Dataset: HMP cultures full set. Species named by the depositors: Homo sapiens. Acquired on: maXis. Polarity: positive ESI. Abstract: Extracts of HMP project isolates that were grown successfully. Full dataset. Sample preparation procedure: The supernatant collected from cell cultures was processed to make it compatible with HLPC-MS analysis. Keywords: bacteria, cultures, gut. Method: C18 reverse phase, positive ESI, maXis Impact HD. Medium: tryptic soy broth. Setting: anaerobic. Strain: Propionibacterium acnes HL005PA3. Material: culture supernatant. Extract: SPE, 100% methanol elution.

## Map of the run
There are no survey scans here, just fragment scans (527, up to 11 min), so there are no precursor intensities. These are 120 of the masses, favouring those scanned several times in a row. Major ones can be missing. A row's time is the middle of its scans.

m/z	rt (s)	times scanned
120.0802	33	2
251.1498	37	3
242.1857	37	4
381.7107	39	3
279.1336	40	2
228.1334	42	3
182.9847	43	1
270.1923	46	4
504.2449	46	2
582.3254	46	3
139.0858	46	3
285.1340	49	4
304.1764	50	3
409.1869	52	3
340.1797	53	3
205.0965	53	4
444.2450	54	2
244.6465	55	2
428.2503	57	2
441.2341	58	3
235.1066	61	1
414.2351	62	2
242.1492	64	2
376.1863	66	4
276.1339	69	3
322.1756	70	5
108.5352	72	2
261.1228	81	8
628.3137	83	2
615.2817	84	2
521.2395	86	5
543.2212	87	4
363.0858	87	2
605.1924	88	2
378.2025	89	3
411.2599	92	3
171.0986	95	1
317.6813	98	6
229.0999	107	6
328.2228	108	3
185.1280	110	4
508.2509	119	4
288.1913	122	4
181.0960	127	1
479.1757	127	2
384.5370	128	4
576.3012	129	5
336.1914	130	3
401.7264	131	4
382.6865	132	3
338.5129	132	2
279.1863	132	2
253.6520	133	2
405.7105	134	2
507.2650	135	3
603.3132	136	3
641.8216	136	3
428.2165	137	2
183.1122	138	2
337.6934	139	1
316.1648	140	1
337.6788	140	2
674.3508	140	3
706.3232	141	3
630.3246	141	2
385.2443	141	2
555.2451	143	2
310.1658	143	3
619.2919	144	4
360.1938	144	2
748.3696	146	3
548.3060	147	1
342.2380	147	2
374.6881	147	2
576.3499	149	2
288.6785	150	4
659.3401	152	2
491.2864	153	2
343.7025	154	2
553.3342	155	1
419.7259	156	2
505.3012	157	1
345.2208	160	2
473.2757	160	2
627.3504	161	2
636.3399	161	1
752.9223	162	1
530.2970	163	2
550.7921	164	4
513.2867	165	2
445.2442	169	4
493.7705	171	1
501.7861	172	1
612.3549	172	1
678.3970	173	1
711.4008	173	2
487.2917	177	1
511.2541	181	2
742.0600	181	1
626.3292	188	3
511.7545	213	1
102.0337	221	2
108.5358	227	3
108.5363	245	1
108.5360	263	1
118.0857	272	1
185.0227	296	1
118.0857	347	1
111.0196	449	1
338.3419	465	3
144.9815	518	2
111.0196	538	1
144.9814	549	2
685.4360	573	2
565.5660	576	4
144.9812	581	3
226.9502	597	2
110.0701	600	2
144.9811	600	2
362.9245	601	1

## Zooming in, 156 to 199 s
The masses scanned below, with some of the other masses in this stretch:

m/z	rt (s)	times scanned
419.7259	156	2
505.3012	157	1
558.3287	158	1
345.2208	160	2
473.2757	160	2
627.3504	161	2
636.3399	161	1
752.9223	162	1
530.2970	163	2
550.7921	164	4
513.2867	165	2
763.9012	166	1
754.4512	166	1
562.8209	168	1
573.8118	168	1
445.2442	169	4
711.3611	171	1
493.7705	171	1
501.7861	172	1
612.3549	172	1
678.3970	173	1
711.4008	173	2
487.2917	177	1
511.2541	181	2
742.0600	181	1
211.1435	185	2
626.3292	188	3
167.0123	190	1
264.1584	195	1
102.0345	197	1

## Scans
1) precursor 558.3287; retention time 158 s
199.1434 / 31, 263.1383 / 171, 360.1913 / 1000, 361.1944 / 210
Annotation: [M+H]+ of C29H43N5O6; probably CC(C)C(N)C(=O)NC(C(=O)N1CCCC1C(=O)N1CCCC1C(=O)NC(Cc1ccccc1)C(=O)O)C(C)C or a near isomer.
Fragment ions:
- m/z 263.1383 C14H19N2O3+
- m/z 360.1913 C19H26N3O4+ loss of C10H18N2O2

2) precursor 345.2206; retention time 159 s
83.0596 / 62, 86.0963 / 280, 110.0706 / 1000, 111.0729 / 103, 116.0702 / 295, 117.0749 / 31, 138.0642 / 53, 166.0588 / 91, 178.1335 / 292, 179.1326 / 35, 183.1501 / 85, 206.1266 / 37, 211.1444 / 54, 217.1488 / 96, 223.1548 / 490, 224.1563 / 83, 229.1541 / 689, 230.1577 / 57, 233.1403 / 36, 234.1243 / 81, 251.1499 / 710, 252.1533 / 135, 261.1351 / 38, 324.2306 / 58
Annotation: Probably not a sample metabolite as such: magnesium adduct ion, MgC13H34N2O5Na+.

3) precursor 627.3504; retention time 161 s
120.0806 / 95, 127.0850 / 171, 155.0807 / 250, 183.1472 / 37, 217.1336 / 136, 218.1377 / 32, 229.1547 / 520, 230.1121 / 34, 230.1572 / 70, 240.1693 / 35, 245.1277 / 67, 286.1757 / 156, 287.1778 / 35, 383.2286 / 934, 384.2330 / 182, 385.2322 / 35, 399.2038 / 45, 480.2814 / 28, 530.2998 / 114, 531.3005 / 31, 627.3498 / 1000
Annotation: [M+H]+ of C32H46N6O7; probably Isoleucine, L-prolyl-phenylalanyl-prolylglycyl-prolyl-, CCC(C)C(NC(=O)C1CCCN1C(=O)CNC(=O)C1CCCN1C(=O)C(Cc1ccccc1)NC(=O)C1CCCN1)C(=O)O or a near isomer.
Fragment ions:
- m/z 120.0806 C8H10N+
- m/z 155.0807 C7H11N2O2+
- m/z 217.1336 C13H17N2O+
- m/z 229.1547 C11H21N2O3+
- m/z 245.1277 C14H17N2O2+
- m/z 286.1757 C13H24N3O4+
- m/z 383.2286 C18H31N4O5+
- m/z 399.2038 C21H27N4O4+
- m/z 627.3498 C32H47N6O7+ (precursor)

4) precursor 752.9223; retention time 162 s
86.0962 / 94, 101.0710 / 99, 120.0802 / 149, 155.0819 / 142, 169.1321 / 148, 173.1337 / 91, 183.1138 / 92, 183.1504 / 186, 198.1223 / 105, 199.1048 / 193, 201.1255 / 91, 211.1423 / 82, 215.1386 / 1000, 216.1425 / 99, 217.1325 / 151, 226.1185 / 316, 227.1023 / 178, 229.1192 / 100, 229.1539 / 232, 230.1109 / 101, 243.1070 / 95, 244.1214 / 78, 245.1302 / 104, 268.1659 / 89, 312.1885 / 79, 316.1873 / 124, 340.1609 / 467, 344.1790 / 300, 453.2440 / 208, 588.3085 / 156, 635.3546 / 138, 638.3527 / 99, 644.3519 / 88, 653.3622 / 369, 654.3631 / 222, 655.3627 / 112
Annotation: Low-mass fragments fit 120.0802 C8H10N+, 101.0710 C4H9N2O+, 86.0962 C5H12N+. Formula: undetermined. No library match.

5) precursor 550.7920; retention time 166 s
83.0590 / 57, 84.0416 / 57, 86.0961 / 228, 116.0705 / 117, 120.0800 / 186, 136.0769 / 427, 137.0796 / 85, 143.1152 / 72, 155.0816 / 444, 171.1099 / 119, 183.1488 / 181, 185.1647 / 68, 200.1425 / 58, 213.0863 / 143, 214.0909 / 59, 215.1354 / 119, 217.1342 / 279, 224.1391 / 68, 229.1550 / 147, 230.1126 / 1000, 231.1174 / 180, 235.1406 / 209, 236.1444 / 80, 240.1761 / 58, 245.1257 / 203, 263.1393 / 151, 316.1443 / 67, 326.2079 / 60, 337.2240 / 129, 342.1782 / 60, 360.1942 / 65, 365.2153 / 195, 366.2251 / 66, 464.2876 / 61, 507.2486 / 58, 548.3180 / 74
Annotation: Low-mass fragments fit 120.0800 C8H10N+, 116.0705 C5H10NO2+, 86.0961 C5H12N+. Possible markers: 120.0800 (phenylalanine immonium), 86.0961 (leucine or isoleucine immonium). Formula: undetermined. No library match.

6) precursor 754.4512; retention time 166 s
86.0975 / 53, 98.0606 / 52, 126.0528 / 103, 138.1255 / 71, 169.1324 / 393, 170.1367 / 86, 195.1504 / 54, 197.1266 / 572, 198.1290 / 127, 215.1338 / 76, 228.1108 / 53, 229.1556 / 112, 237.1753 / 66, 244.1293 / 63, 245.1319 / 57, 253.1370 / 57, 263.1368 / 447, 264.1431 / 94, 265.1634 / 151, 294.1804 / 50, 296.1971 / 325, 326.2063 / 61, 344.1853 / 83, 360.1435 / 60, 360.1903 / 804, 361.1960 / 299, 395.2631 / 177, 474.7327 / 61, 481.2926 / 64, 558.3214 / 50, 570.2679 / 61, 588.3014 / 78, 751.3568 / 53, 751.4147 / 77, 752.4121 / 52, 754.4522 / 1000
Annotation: C39H60N7O8+; most likely C39H59N7O8 as [M+H]+. No structure assigned.
Fragment ions:
- m/z 98.0606 C5H8NO+
- m/z 169.1324 C9H17N2O+
- m/z 229.1556 C11H21N2O3+
- m/z 245.1319 C19H17+
- m/z 294.1804 C15H24N3O3+
- m/z 296.1971 C15H26N3O3+
- m/z 570.2679 C27H36N7O7+ loss of C12H24O
- m/z 588.3014 C29H42N5O8+ loss of C10H18N2
- m/z 754.4522 C39H60N7O8+ (precursor)
Ranked candidates for C39H59N7O8 [M+H]+:
- CC(C)C(N)C(=O)N1CCCC1C(=O)NC(C(=O)NC(C(=O)N1CCCC1C(=O)N1CCCC1C(=O)NC(Cc1ccccc1)C(=O)O)C(C)C)C(C)C (in silico), p=0.20
- not listed, p=0.80

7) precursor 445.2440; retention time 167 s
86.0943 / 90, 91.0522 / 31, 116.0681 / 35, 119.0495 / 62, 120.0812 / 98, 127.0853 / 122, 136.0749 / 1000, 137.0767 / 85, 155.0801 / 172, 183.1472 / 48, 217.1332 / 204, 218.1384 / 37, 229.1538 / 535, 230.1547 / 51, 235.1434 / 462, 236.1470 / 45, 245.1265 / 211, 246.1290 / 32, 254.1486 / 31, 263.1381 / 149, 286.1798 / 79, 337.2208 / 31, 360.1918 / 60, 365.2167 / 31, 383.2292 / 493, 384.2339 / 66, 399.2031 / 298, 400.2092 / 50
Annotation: Neutral losses: C2H6O to 399.2031. Low-mass fragments fit 120.0812 C8H10N+. Candidate ion formulas, none certain: C23H33N4O5+ 0.12. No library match.

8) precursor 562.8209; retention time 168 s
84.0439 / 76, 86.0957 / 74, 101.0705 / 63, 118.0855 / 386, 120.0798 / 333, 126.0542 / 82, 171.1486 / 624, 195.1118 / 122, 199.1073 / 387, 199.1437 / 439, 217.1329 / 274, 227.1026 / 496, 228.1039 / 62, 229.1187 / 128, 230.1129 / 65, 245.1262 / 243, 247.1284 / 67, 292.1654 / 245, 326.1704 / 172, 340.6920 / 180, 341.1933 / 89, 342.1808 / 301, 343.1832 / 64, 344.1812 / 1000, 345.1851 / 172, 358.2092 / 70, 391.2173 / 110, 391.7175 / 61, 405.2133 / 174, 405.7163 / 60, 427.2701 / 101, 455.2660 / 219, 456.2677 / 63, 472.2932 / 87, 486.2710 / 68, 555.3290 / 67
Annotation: Low-mass fragments fit 118.0855 C5H12NO2+, 101.0705 C4H9N2O+, 86.0957 C5H12N+, 84.0439 C4H6NO+. Formula: undetermined. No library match.

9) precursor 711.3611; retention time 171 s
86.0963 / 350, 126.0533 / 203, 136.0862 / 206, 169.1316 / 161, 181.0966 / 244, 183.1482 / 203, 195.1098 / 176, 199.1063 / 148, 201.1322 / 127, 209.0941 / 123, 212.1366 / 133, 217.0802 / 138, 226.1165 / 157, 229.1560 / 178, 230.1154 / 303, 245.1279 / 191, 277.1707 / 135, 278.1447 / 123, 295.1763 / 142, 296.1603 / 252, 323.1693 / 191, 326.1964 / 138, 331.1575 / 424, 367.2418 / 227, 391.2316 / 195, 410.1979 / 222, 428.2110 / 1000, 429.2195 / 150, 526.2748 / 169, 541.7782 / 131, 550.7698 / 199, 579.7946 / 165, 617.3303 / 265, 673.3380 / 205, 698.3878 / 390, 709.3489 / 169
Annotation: Low-mass fragments fit 86.0963 C5H12N+. Possible markers: 86.0963 (leucine or isoleucine immonium). Formula: undetermined. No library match.

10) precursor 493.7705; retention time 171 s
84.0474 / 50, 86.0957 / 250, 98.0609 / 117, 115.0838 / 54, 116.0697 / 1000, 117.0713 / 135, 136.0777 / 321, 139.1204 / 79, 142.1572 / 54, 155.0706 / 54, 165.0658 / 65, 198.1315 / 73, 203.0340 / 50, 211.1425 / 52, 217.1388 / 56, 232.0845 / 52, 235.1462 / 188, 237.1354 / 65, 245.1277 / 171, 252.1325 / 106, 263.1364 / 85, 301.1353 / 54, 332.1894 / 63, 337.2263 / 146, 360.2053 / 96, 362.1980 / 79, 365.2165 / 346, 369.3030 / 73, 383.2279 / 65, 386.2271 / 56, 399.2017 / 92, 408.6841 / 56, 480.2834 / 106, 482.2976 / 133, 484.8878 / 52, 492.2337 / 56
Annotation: Low-mass fragments fit 116.0697 C5H10NO2+, 98.0609 C5H8NO+, 86.0957 C5H12N+. Possible markers: 86.0957 (leucine or isoleucine immonium). Formula: undetermined. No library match.

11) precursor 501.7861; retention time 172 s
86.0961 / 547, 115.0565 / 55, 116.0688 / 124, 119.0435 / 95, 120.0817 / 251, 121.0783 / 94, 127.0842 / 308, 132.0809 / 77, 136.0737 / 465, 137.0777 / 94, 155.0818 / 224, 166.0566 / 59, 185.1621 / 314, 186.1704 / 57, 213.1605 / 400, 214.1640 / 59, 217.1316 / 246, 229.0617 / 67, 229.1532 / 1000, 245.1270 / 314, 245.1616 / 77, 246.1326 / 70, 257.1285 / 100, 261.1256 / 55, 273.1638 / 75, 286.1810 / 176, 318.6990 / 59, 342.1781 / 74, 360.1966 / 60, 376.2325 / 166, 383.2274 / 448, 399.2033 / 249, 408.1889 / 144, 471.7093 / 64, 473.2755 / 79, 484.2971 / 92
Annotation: Low-mass fragments fit 132.0809 C9H10N+, 120.0817 C8H10N+, 86.0961 C5H12N+. Possible markers: 120.0817 (phenylalanine immonium), 86.0961 (leucine or isoleucine immonium). Formula: undetermined. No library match.

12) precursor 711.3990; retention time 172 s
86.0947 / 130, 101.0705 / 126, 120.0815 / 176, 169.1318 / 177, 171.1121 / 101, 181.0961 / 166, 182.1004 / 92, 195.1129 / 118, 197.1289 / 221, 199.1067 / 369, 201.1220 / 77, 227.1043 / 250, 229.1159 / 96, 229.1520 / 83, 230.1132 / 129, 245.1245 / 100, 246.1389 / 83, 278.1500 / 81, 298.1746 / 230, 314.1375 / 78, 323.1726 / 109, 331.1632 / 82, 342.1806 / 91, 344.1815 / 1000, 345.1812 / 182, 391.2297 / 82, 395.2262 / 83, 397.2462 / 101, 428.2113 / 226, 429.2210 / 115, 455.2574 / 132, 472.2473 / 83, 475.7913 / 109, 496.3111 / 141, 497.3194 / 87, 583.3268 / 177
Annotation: Low-mass fragments fit 120.0815 C8H10N+, 101.0705 C4H9N2O+. Possible markers: 120.0815 (phenylalanine immonium). Formula: undetermined. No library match.

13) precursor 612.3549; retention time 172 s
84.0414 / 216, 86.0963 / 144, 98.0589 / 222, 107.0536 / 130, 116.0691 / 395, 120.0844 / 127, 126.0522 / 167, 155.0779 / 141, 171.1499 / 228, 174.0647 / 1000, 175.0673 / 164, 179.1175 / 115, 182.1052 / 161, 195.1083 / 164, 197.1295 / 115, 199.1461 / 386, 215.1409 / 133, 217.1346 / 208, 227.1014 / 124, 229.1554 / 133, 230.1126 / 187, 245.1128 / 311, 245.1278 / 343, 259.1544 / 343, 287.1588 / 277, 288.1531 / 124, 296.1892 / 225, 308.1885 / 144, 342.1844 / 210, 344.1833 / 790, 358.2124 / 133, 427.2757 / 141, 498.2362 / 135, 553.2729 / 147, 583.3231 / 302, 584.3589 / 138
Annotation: Neutral losses: CO to 584.3589. Low-mass fragments fit 171.1499 C9H19N2O+, 116.0691 C5H10NO2+, 86.0963 C5H12N+. Formula: undetermined. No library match.

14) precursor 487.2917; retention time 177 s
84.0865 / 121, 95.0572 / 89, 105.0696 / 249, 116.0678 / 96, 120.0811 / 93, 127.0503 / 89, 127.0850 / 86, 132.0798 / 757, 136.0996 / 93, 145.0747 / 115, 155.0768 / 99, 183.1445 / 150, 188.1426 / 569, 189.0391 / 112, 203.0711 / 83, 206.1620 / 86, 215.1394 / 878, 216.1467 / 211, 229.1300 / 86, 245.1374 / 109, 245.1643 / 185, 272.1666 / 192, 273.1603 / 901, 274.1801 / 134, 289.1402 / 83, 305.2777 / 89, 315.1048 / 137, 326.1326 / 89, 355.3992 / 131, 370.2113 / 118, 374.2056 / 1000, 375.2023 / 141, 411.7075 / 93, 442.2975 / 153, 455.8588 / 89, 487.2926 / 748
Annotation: Ion formula probably C26H39N4O5+.
Fragment ions:
- m/z 105.0696 C8H9+
- m/z 120.0811 C8H10N+
- m/z 127.0503 C5H7N2O2+
- m/z 127.0850 C6H11N2O+
- m/z 132.0798 C9H10N+
- m/z 145.0747 C9H9N2+
- m/z 188.1426 C13H18N+
- m/z 189.0391 C8H5N4O2+
- m/z 203.0711 C12H11O3+
- m/z 215.1394 C10H19N2O3+
- m/z 245.1643 C15H21N2O+
- m/z 273.1603 C16H21N2O2+
- m/z 274.1801 C17H24NO2+
- m/z 370.2113 C21H28N3O3+ loss of C5H11NO2
- m/z 374.2056 C20H28N3O4+ loss of C6H11NO
- m/z 375.2023 C19H27N4O4+ loss of C7H12O
- m/z 487.2926 C26H39N4O5+ (precursor)

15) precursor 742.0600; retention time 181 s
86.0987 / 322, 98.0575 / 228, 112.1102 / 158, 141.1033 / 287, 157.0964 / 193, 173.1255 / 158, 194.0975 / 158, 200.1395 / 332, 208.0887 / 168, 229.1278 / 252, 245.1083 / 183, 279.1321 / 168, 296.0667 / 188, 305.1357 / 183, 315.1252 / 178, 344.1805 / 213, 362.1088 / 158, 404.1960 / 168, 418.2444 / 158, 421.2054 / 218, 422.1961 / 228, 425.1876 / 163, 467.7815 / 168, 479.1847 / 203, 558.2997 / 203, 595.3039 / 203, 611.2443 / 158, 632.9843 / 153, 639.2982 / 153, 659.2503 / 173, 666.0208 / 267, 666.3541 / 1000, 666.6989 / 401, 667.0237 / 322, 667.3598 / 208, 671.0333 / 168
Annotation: Neutral losses: C2H5NO2 to 667.0237. Formula: undetermined. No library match.

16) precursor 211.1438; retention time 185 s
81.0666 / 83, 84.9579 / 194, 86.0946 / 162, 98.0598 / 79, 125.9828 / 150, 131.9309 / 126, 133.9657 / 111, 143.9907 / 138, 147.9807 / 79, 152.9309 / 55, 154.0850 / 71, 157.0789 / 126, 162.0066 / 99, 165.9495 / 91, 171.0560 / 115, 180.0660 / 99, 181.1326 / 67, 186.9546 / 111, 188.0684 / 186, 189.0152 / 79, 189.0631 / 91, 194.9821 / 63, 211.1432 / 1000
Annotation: C11H19N2O2+; most likely C11H18N2O2 as [M+H]+. No structure assigned. Some main peaks are unassigned, so the spectrum may be mixed.

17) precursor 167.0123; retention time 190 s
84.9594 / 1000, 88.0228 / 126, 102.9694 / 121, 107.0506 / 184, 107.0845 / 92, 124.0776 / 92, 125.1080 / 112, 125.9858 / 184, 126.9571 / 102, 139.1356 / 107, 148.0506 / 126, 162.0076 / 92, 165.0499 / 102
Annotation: Probably not a sample metabolite as such: calcium adduct ion, CaC5H7N2O2+. A better scan would help confirm this.

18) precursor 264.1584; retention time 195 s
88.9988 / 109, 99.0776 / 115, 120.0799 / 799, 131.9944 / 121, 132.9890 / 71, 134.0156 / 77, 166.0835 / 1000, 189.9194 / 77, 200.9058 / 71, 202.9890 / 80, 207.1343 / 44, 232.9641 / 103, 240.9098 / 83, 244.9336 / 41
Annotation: The ion is C15H22NO3+. A better scan would help confirm this. Some main peaks are unassigned, so the spectrum may be mixed.

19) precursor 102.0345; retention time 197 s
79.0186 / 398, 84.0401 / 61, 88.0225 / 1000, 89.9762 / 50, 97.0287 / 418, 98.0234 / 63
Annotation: Formula: undetermined. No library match.

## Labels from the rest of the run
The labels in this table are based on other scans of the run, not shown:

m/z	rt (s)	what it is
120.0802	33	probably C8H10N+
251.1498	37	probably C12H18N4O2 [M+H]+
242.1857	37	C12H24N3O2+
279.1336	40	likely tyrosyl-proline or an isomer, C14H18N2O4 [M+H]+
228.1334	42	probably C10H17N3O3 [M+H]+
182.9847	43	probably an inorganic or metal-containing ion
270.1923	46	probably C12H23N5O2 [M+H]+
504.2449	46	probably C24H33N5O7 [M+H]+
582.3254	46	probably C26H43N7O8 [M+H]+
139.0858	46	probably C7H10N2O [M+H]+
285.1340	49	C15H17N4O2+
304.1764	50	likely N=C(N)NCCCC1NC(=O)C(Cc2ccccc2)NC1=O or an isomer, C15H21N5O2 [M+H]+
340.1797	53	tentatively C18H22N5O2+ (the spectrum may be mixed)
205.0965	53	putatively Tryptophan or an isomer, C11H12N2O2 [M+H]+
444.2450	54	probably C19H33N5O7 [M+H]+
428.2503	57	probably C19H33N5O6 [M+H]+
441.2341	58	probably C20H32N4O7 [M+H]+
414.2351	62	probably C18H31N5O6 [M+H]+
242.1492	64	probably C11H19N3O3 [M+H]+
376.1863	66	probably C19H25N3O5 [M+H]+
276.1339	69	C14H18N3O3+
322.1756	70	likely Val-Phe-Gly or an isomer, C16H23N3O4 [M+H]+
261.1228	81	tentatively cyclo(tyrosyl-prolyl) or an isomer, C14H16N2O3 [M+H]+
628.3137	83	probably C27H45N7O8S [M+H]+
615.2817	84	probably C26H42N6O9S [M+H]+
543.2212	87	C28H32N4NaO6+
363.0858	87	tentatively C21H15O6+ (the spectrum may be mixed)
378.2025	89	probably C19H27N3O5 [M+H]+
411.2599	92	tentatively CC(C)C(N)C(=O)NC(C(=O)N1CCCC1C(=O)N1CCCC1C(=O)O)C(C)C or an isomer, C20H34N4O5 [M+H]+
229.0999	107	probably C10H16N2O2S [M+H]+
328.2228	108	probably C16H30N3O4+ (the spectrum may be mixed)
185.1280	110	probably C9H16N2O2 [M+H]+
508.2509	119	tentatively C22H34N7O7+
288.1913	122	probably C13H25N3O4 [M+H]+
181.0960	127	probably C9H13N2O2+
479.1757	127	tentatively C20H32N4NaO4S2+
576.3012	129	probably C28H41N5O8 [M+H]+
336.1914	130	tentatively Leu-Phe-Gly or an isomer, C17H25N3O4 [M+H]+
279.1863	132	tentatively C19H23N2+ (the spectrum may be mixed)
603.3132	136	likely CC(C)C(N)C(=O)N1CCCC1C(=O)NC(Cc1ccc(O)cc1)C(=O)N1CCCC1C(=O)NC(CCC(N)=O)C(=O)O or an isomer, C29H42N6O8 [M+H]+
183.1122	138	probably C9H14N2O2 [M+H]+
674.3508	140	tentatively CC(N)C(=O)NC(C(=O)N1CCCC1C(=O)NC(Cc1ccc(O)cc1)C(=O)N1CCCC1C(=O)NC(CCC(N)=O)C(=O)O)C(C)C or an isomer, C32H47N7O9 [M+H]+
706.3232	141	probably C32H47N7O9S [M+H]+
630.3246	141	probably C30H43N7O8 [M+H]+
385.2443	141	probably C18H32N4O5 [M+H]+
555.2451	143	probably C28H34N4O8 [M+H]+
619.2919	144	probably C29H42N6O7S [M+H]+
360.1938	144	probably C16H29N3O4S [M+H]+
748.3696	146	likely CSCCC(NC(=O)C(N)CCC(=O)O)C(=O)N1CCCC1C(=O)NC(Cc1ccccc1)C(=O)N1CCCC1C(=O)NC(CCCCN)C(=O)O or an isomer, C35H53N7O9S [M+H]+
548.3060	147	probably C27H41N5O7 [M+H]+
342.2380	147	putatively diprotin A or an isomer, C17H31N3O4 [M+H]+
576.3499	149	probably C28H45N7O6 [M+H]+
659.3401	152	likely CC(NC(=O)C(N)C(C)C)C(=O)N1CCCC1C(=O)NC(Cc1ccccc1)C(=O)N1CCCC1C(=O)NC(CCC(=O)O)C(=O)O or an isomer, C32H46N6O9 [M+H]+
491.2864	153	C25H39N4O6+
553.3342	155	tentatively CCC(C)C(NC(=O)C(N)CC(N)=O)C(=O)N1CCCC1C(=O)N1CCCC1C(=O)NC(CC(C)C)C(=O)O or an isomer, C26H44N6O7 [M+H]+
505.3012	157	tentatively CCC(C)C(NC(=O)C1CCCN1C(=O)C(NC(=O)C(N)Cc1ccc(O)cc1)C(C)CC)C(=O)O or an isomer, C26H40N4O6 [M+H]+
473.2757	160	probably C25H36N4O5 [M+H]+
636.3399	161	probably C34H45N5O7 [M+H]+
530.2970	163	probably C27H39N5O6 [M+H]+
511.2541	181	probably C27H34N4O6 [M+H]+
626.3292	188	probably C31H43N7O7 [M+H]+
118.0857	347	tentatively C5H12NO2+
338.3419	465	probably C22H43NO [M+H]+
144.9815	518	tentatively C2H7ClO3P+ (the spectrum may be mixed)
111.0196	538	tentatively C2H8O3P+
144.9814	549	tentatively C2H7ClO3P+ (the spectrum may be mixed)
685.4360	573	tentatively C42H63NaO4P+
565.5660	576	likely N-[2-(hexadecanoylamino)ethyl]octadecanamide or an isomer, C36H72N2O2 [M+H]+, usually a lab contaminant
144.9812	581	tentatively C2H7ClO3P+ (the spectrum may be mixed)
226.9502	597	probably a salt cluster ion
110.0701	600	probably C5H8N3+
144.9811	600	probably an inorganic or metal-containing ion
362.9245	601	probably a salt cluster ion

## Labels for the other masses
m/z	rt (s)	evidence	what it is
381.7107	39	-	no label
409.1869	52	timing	probably [2M+H]+ of the molecule that gives 205.0965 (putatively Tryptophan or an isomer)
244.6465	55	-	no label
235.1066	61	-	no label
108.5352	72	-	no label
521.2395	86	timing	probably [2M+H]+ of the molecule that gives 261.1228 (tentatively cyclo(tyrosyl-prolyl) or an isomer)
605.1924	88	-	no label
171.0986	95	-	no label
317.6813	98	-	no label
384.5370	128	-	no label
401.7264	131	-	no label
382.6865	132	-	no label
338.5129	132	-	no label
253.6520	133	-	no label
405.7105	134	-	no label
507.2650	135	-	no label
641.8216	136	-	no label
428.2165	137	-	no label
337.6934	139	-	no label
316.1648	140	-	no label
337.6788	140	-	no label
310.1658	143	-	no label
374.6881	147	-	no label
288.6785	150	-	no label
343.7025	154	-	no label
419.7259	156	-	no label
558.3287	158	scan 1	likely CC(C)C(N)C(=O)NC(C(=O)N1CCCC1C(=O)N1CCCC1C(=O)NC(Cc1ccccc1)C(=O)O)C(C)C or an isomer, C29H43N5O6 [M+H]+
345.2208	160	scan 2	probably a magnesium adduct ion
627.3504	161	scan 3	likely Isoleucine, L-prolyl-phenylalanyl-prolylglycyl-prolyl- or an isomer, C32H46N6O7 [M+H]+
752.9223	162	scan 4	no label
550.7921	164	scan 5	no label
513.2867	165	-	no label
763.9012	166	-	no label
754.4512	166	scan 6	probably C39H59N7O8 [M+H]+
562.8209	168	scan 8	no label
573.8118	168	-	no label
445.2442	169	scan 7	no label
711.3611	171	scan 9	no label
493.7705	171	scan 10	no label
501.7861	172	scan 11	no label
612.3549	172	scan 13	no label
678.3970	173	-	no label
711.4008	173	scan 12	no label
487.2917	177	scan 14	tentatively C26H39N4O5+
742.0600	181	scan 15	no label
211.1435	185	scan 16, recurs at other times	probably C11H18N2O2 [M+H]+ (the spectrum may be mixed) (perhaps background, or a peak's tail)
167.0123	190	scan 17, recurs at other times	probably a calcium adduct ion (perhaps background, or a peak's tail)
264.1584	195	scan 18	probably C15H22NO3+ (the spectrum may be mixed)
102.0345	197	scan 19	no label
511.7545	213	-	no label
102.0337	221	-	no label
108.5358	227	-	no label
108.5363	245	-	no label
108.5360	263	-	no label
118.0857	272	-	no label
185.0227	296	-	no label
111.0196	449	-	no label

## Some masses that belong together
- At 53 s, 2 masses probably come from one molecule, putatively Tryptophan or an isomer (C11H12N2O2): 205.0965 [M+H]+ and 409.1869 [2M+H]+.
- At 81 s, 2 masses probably come from one molecule, tentatively cyclo(tyrosyl-prolyl) or an isomer (C14H16N2O3): 261.1228 [M+H]+ and 521.2395 [2M+H]+.